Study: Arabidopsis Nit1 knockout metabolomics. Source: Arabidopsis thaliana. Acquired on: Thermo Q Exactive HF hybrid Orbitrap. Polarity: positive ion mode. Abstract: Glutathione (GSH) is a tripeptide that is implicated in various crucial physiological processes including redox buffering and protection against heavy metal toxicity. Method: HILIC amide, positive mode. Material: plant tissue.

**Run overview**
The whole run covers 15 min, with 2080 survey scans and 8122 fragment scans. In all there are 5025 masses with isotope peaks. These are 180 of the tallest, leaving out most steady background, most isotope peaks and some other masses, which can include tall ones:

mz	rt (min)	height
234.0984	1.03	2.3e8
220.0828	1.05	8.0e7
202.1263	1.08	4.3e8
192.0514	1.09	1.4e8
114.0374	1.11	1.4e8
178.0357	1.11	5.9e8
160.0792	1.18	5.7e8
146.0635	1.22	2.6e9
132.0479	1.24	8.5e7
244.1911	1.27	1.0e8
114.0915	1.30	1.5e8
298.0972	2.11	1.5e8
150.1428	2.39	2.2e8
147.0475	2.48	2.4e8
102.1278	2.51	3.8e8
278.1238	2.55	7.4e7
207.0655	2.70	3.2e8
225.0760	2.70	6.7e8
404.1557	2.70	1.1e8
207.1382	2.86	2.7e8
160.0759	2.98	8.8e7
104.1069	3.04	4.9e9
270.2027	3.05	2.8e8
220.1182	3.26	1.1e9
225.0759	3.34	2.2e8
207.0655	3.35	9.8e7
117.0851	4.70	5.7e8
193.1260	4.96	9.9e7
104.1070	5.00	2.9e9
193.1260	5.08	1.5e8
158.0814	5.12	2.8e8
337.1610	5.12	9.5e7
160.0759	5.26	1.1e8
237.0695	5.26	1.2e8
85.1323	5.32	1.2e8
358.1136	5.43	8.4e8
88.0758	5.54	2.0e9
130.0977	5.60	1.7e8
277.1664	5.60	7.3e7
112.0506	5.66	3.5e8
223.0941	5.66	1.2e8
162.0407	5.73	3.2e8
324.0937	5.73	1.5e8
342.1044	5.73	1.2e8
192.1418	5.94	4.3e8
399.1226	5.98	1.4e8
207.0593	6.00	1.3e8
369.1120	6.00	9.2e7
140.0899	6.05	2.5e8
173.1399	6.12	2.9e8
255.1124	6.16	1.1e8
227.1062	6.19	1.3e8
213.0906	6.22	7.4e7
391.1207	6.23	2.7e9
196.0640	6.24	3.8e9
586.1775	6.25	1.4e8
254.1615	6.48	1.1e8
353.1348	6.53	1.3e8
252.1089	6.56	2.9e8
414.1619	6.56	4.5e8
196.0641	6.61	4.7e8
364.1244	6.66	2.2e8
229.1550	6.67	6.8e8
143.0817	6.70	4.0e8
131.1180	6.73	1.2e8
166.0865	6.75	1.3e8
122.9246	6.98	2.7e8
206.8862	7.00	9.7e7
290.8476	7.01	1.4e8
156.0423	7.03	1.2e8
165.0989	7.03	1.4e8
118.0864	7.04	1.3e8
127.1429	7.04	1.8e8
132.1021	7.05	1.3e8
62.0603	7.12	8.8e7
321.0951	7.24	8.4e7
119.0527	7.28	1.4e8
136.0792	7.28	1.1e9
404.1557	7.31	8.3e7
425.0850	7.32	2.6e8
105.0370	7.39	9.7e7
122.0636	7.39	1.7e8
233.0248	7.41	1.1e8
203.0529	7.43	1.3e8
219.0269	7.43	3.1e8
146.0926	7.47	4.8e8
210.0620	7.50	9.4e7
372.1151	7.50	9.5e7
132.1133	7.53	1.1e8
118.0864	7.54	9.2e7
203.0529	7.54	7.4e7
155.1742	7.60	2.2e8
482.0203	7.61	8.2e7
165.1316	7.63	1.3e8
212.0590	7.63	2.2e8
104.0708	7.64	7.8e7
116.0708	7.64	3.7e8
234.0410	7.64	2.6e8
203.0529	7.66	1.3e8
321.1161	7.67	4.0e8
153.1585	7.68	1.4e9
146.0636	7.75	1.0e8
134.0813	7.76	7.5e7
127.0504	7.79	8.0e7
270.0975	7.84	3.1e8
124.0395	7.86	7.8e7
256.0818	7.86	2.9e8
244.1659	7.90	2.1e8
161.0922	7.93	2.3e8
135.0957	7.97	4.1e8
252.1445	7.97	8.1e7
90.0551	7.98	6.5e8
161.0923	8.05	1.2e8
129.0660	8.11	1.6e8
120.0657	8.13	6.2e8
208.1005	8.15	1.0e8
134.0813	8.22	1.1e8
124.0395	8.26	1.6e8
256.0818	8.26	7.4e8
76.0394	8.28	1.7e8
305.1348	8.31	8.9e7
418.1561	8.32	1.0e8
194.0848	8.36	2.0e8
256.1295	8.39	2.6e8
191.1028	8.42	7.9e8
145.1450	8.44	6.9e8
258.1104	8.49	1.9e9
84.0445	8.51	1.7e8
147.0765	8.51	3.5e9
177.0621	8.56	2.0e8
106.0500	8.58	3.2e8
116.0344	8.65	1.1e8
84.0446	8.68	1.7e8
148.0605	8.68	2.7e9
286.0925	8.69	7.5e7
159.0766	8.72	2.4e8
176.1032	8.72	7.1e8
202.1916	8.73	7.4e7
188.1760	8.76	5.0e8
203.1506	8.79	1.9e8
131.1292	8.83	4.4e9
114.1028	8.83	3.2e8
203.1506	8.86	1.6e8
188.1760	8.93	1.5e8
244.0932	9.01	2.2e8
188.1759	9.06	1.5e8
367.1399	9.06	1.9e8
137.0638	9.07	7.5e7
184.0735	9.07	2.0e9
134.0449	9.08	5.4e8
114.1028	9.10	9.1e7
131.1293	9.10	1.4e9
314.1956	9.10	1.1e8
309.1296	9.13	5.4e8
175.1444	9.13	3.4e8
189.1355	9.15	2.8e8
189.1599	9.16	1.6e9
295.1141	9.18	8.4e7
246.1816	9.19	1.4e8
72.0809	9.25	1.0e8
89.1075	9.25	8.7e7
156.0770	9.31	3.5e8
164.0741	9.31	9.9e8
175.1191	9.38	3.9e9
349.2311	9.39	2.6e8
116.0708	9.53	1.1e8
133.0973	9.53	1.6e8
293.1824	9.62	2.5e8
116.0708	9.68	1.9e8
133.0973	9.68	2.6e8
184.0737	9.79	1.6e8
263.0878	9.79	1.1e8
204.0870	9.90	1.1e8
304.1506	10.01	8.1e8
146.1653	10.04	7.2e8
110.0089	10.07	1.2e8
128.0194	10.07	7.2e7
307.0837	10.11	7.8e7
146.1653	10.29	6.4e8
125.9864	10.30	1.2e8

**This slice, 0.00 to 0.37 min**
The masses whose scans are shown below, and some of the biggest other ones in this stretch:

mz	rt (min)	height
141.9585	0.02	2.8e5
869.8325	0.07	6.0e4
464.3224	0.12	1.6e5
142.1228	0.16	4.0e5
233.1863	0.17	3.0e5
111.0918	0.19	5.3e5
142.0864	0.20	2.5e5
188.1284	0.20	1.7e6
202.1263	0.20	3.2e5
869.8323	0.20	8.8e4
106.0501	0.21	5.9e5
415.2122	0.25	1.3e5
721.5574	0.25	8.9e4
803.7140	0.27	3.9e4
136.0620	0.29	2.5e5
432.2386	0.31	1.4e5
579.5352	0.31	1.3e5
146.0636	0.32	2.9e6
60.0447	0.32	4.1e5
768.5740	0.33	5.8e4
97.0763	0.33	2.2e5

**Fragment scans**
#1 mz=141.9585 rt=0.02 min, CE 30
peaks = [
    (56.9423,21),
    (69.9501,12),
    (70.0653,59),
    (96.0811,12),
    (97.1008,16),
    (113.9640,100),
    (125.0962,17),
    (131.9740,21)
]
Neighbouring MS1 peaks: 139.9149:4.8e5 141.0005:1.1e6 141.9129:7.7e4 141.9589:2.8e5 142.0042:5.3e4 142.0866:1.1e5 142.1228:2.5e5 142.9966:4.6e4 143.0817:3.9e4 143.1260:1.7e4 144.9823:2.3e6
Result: Reads as inorganic or metal-containing ion. The spectrum may be mixed.

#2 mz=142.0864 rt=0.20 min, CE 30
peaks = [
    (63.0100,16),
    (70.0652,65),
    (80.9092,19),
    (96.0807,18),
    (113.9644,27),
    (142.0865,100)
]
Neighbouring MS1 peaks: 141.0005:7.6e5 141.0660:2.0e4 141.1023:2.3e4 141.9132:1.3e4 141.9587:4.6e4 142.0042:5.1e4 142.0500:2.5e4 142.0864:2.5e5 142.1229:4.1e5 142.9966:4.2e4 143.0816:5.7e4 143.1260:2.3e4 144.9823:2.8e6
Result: Ion C7H12NO2+, likely [M+H]+ of C7H11NO2; structure open. The spectrum may be mixed.
Assigned peaks:
m/z 142.0865 C7H12NO2+ precursor
m/z 96.0807 C6H10N+ (CH2O2 lost)
m/z 70.0652 C4H8N+ (C3H4O2 lost)
m/z 63.0100 C4HN+•

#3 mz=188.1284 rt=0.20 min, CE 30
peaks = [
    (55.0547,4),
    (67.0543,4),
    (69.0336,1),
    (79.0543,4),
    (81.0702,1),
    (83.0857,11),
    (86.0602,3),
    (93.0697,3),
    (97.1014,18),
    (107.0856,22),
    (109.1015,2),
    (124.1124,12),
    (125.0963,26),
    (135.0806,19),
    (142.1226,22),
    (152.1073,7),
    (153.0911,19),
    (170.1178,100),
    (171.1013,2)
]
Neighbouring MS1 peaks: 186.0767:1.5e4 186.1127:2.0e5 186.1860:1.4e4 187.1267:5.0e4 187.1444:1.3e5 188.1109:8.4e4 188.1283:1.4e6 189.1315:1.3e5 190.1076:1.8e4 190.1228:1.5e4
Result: Ion C9H18NO3+, likely [M+H]+ of C9H17NO3; structure open. Likely class: Fatty Acyls.
Assigned peaks:
m/z 170.1178 C9H16NO2+ (H2O lost)
m/z 153.0911 C9H13O2+ (H2O + NH3 lost)
m/z 152.1073 C9H14NO+ (2 H2O lost)
m/z 142.1226 C8H16NO+ (CH2O2 lost)
m/z 135.0806 C9H11O+ (2 H2O + NH3 lost)
m/z 125.0963 C8H13O+ (CH5NO2 lost)
m/z 124.1124 C8H14N+ (CH2O2 + H2O lost)
m/z 107.0856 C8H11+
m/z 97.1014 C7H13+ (C2H5NO3 lost)
m/z 83.0857 C6H11+ (C3H7NO3 lost)
m/z 67.0543 C5H7+ (C4H11NO3 lost)
m/z 55.0547 C4H7+ (C5H11NO3 lost)
Ranked candidates for C9H17NO3 [M+H]+:
9-amino-9-oxononanoic acid, NC(=O)CCCCCCCC(=O)O, p=35%
8-amino-7-oxononanoic acid, CC(N)C(=O)CCCCCC(=O)O, p=7%
8-amino-2-methyl-8-oxooctanoic acid, CC(CCCCCC(N)=O)C(=O)O, p=5%
something else, p=53%

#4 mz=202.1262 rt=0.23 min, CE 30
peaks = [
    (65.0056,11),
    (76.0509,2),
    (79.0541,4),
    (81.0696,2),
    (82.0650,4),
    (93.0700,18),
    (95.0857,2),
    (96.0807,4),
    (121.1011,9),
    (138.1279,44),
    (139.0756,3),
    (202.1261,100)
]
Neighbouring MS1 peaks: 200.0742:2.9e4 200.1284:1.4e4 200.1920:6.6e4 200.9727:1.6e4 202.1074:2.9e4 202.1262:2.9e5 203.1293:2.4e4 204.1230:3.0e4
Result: C10H19NOS, seen as [M+H]+. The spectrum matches 9-methanesulfinylnonanenitrile, CS(=O)CCCCCCCCC#N (MSI level 2). Class: Organosulfur compounds > Sulfoxides.
Assigned peaks:
m/z 202.1261 C10H20NOS+ precursor
m/z 138.1279 C9H16N+ (CH4OS lost)
m/z 121.1011 C9H13+
m/z 96.0807 C6H10N+ (C4H10OS lost)
m/z 95.0857 C7H11+ (C3H9NOS lost)
m/z 93.0700 C7H9+
m/z 82.0650 C5H8N+ (C5H12OS lost)
m/z 81.0696 C6H9+ (C4H11NOS lost)
m/z 79.0541 C6H7+

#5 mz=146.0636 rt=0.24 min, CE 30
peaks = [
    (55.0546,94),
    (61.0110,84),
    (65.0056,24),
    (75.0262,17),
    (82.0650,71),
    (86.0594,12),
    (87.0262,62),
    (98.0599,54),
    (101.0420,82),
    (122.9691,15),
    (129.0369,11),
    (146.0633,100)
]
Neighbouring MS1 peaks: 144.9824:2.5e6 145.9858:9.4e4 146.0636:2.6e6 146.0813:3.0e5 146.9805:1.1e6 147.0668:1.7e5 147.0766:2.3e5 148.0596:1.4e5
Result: Composition C6H12NOS+; not identified further. Likely class: Sulfoxides.
Assigned peaks:
m/z 146.0633 C6H12NOS+ precursor
m/z 129.0369 C6H9OS+ (NH3 lost)
m/z 101.0420 C5H9S+ (CH3NO lost)
m/z 98.0599 C5H8NO+ (CH4S lost)
m/z 87.0262 C4H7S+ (C2H5NO lost)
m/z 86.0594 C4H8NO+ (C2H4S lost)
m/z 82.0650 C5H8N+ (CH4OS lost)
m/z 75.0262 C3H7S+ (C3H5NO lost)
m/z 65.0056 CH5OS+ (C5H7N lost)
m/z 61.0110 C2H5S+ (C4H7NO lost)
m/z 55.0546 C4H7+ (C2H5NOS lost)

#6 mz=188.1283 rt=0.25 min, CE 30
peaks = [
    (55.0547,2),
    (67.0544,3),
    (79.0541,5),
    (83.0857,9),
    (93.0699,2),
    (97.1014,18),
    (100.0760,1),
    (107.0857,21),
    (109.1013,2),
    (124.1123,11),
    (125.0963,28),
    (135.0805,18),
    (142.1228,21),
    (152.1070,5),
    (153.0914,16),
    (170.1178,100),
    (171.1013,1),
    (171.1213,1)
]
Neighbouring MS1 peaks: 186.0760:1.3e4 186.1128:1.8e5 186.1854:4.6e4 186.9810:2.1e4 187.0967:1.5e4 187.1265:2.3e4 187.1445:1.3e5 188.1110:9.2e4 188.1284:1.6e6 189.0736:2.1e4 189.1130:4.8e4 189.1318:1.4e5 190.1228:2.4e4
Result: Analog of Azelaic acid (O=C(O)CCCCCCCC(=O)O); mass difference -0.9840, +HN -O. So [M+H]+ of C9H17NO3. Reads as O replaced by NH (such as acid to amide). Treat the relationship as a lead only.
Assigned peaks:
m/z 171.1013 C9H15O3+ (NH3 lost)
m/z 170.1178 C9H16NO2+ (H2O lost)
m/z 153.0914 C9H13O2+ (H2O + NH3 lost)
m/z 152.1070 C9H14NO+ (2 H2O lost)
m/z 142.1228 C8H16NO+ (CH2O2 lost)
m/z 135.0805 C9H11O+ (2 H2O + NH3 lost)
m/z 125.0963 C8H13O+ (CH5NO2 lost)
m/z 124.1123 C8H14N+ (CH2O2 + H2O lost)
m/z 109.1013 C8H13+ (CH5NO3 lost)
m/z 107.0857 C8H11+
m/z 97.1014 C7H13+ (C2H5NO3 lost)
m/z 93.0699 C7H9+
m/z 83.0857 C6H11+ (C3H7NO3 lost)
m/z 79.0541 C6H7+
m/z 67.0544 C5H7+ (C4H11NO3 lost)
m/z 55.0547 C4H7+ (C5H11NO3 lost)

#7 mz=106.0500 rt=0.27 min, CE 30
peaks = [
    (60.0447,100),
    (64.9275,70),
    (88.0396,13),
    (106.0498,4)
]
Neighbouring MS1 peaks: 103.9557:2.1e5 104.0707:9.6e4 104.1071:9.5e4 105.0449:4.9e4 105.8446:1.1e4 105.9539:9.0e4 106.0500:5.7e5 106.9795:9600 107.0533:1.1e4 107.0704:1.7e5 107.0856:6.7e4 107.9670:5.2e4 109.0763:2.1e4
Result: Ion C3H8NO3+, likely [M+H]+ of C3H7NO3; structure open. Likely class: Carboxylic acids and derivatives.
Assigned peaks:
m/z 106.0498 C3H8NO3+ precursor
m/z 88.0396 C3H6NO2+ (H2O lost)
m/z 60.0447 C2H6NO+ (CH2O2 lost)
Ranked candidates for C3H7NO3 [M+H]+:
SERINE, NC(CO)C(=O)O, p=41%
something else, p=59%

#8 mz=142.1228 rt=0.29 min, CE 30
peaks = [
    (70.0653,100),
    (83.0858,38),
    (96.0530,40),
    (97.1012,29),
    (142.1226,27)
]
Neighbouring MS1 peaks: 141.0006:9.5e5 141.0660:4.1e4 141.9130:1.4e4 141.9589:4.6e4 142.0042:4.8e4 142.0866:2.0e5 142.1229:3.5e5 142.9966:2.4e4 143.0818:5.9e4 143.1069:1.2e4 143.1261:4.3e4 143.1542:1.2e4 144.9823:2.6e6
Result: Composition C8H16NO+; not identified further.
Assigned peaks:
m/z 142.1226 C8H16NO+ precursor
m/z 97.1012 C7H13+ (CH3NO lost)
m/z 83.0858 C6H11+ (C2H5NO lost)
m/z 70.0653 C4H8N+ (C4H8O lost)
Ranked candidates for C8H17NO2 [M+H-H2O]+:
Pregabalin, CC(C)CC(CN)CC(=O)O, p=13%
something else, p=87%

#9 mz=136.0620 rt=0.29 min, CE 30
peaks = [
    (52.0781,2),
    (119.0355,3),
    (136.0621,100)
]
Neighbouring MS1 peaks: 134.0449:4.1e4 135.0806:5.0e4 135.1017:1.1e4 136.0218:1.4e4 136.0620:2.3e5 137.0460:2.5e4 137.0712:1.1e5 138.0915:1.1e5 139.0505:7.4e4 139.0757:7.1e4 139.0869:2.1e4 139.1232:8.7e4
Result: Composition C5H6N5+; not identified further.
Assigned peaks:
m/z 136.0621 C5H6N5+ precursor
m/z 119.0355 C5H3N4+ (NH3 lost)

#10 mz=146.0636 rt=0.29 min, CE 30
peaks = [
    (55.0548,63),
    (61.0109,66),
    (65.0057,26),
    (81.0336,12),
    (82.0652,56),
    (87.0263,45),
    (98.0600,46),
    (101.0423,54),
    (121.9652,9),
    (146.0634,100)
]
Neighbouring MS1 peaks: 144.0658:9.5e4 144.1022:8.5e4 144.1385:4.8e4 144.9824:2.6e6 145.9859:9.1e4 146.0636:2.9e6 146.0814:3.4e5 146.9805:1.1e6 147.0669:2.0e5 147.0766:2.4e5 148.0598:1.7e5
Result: Composition C6H12NOS+; not identified further. Likely class: Sulfoxides.
Assigned peaks:
m/z 146.0634 C6H12NOS+ precursor
m/z 101.0423 C5H9S+ (CH3NO lost)
m/z 98.0600 C5H8NO+ (CH4S lost)
m/z 87.0263 C4H7S+ (C2H5NO lost)
m/z 82.0652 C5H8N+ (CH4OS lost)
m/z 81.0336 C5H5O+
m/z 65.0057 CH5OS+ (C5H7N lost)
m/z 61.0109 C2H5S+ (C4H7NO lost)
m/z 55.0548 C4H7+ (C2H5NOS lost)

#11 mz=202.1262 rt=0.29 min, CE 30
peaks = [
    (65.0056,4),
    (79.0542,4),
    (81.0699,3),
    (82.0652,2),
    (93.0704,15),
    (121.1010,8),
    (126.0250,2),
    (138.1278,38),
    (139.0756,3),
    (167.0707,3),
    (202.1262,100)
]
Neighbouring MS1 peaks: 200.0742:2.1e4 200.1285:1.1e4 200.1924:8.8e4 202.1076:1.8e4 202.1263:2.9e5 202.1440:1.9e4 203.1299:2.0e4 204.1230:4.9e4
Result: Formula C10H19NOS, ion [M+H]+. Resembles 9-methanesulfinylnonanenitrile (C(#N)CCCCCCCCS(C)=O) but not peak for peak; possibly an isomer. Belongs to Sulfoxides.
Assigned peaks:
m/z 202.1262 C10H20NOS+ precursor
m/z 138.1278 C9H16N+ (CH4OS lost)
m/z 121.1010 C9H13+
m/z 93.0704 C7H9+
m/z 82.0652 C5H8N+ (C5H12OS lost)
m/z 81.0699 C6H9+ (C4H11NOS lost)
m/z 79.0542 C6H7+

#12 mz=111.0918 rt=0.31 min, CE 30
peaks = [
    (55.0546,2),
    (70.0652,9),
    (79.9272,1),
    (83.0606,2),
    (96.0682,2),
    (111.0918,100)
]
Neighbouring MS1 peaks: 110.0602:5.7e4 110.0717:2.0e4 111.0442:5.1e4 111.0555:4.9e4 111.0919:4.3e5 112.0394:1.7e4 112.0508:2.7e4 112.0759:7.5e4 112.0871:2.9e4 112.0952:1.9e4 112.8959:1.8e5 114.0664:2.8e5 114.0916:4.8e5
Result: Composition C6H11N2+; not identified further.
Assigned peaks:
m/z 111.0918 C6H11N2+ precursor
m/z 83.0606 C4H7N2+ (C2H4 lost)
m/z 70.0652 C4H8N+ (C2H3N lost)
m/z 55.0546 C4H7+ (C2H4N2 lost)

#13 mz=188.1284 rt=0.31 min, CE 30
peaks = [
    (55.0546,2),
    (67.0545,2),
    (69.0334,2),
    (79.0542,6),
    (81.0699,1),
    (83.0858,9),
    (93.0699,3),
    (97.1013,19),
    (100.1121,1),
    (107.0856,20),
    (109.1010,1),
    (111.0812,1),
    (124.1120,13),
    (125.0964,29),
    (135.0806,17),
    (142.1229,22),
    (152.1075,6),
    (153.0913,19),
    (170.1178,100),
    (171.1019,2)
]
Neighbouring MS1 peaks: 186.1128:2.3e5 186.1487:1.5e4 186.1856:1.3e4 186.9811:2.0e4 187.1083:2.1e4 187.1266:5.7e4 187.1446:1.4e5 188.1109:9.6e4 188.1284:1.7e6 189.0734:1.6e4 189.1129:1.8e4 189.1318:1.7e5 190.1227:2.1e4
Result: Ion C9H18NO3+, likely [M+H]+ of C9H17NO3; structure open. Likely class: Fatty Acyls.
Assigned peaks:
m/z 170.1178 C9H16NO2+ (H2O lost)
m/z 153.0913 C9H13O2+ (H2O + NH3 lost)
m/z 152.1075 C9H14NO+ (2 H2O lost)
m/z 142.1229 C8H16NO+ (CH2O2 lost)
m/z 135.0806 C9H11O+ (2 H2O + NH3 lost)
m/z 125.0964 C8H13O+ (CH5NO2 lost)
m/z 124.1120 C8H14N+ (CH2O2 + H2O lost)
m/z 107.0856 C8H11+
m/z 97.1013 C7H13+ (C2H5NO3 lost)
m/z 83.0858 C6H11+ (C3H7NO3 lost)
m/z 79.0542 C6H7+
Ranked candidates for C9H17NO3 [M+H]+:
9-amino-9-oxononanoic acid, NC(=O)CCCCCCCC(=O)O, p=35%
8-amino-7-oxononanoic acid, CC(N)C(=O)CCCCCC(=O)O, p=7%
8-amino-2-methyl-8-oxooctanoic acid, CC(CCCCCC(N)=O)C(=O)O, p=5%
something else, p=53%

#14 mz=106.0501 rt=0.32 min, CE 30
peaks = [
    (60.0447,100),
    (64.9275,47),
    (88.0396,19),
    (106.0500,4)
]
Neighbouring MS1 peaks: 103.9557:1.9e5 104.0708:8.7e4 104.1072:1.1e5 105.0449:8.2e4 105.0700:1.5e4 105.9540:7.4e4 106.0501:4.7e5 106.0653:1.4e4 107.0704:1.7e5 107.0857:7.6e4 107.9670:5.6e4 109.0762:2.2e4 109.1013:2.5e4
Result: Ion C3H8NO3+, likely [M+H]+ of C3H7NO3; structure open. Likely class: Carboxylic acids and derivatives.
Assigned peaks:
m/z 106.0500 C3H8NO3+ precursor
m/z 88.0396 C3H6NO2+ (H2O lost)
m/z 60.0447 C2H6NO+ (CH2O2 lost)
Ranked candidates for C3H7NO3 [M+H]+:
SERINE, NC(CO)C(=O)O, p=41%
something else, p=59%

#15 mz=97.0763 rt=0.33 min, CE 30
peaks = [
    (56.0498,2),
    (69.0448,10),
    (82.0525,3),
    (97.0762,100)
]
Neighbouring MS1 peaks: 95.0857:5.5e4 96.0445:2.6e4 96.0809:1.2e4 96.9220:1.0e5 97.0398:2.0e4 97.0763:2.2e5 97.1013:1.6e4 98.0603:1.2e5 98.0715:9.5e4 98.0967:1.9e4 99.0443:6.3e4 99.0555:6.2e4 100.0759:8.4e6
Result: Composition C5H9N2+; not identified further.
Assigned peaks:
m/z 97.0762 C5H9N2+ precursor
m/z 69.0448 C3H5N2+ (C2H4 lost)
m/z 56.0498 C3H6N+ (C2H3N lost)
Ranked candidates:
2-ethyl-1H-imidazole, CCc1ncc[nH]1 as [M+H]+, p=25%
1,3-dimethylimidazolium, Cn1cc[n+](C)c1 as [M]+, p=6%
something else, p=69%

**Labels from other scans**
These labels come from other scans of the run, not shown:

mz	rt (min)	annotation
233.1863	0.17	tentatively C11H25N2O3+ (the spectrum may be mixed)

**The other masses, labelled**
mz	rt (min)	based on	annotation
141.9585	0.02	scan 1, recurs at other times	probably an inorganic or metal-containing ion (perhaps background, or a peak's tail)
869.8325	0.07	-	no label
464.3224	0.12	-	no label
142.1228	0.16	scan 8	C8H16NO+
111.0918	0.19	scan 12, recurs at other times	C6H11N2+ (perhaps background, or a peak's tail)
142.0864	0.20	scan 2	probably C7H11NO2 [M+H]+ (the spectrum may be mixed)
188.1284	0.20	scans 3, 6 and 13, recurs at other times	probably C9H17NO3 [M+H]+ (perhaps background, or a peak's tail)
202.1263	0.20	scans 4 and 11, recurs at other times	putatively 9-methanesulfinylnonanenitrile, C10H19NOS [M+H]+ (perhaps background, or a peak's tail)
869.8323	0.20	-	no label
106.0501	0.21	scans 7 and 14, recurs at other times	probably C3H7NO3 [M+H]+ (perhaps background, or a peak's tail)
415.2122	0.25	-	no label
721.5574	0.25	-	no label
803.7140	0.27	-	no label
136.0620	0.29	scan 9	C5H6N5+
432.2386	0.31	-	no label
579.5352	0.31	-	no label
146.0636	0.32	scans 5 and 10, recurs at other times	C6H12NOS+ (perhaps background, or a peak's tail)
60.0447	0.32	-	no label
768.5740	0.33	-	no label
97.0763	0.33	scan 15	C5H9N2+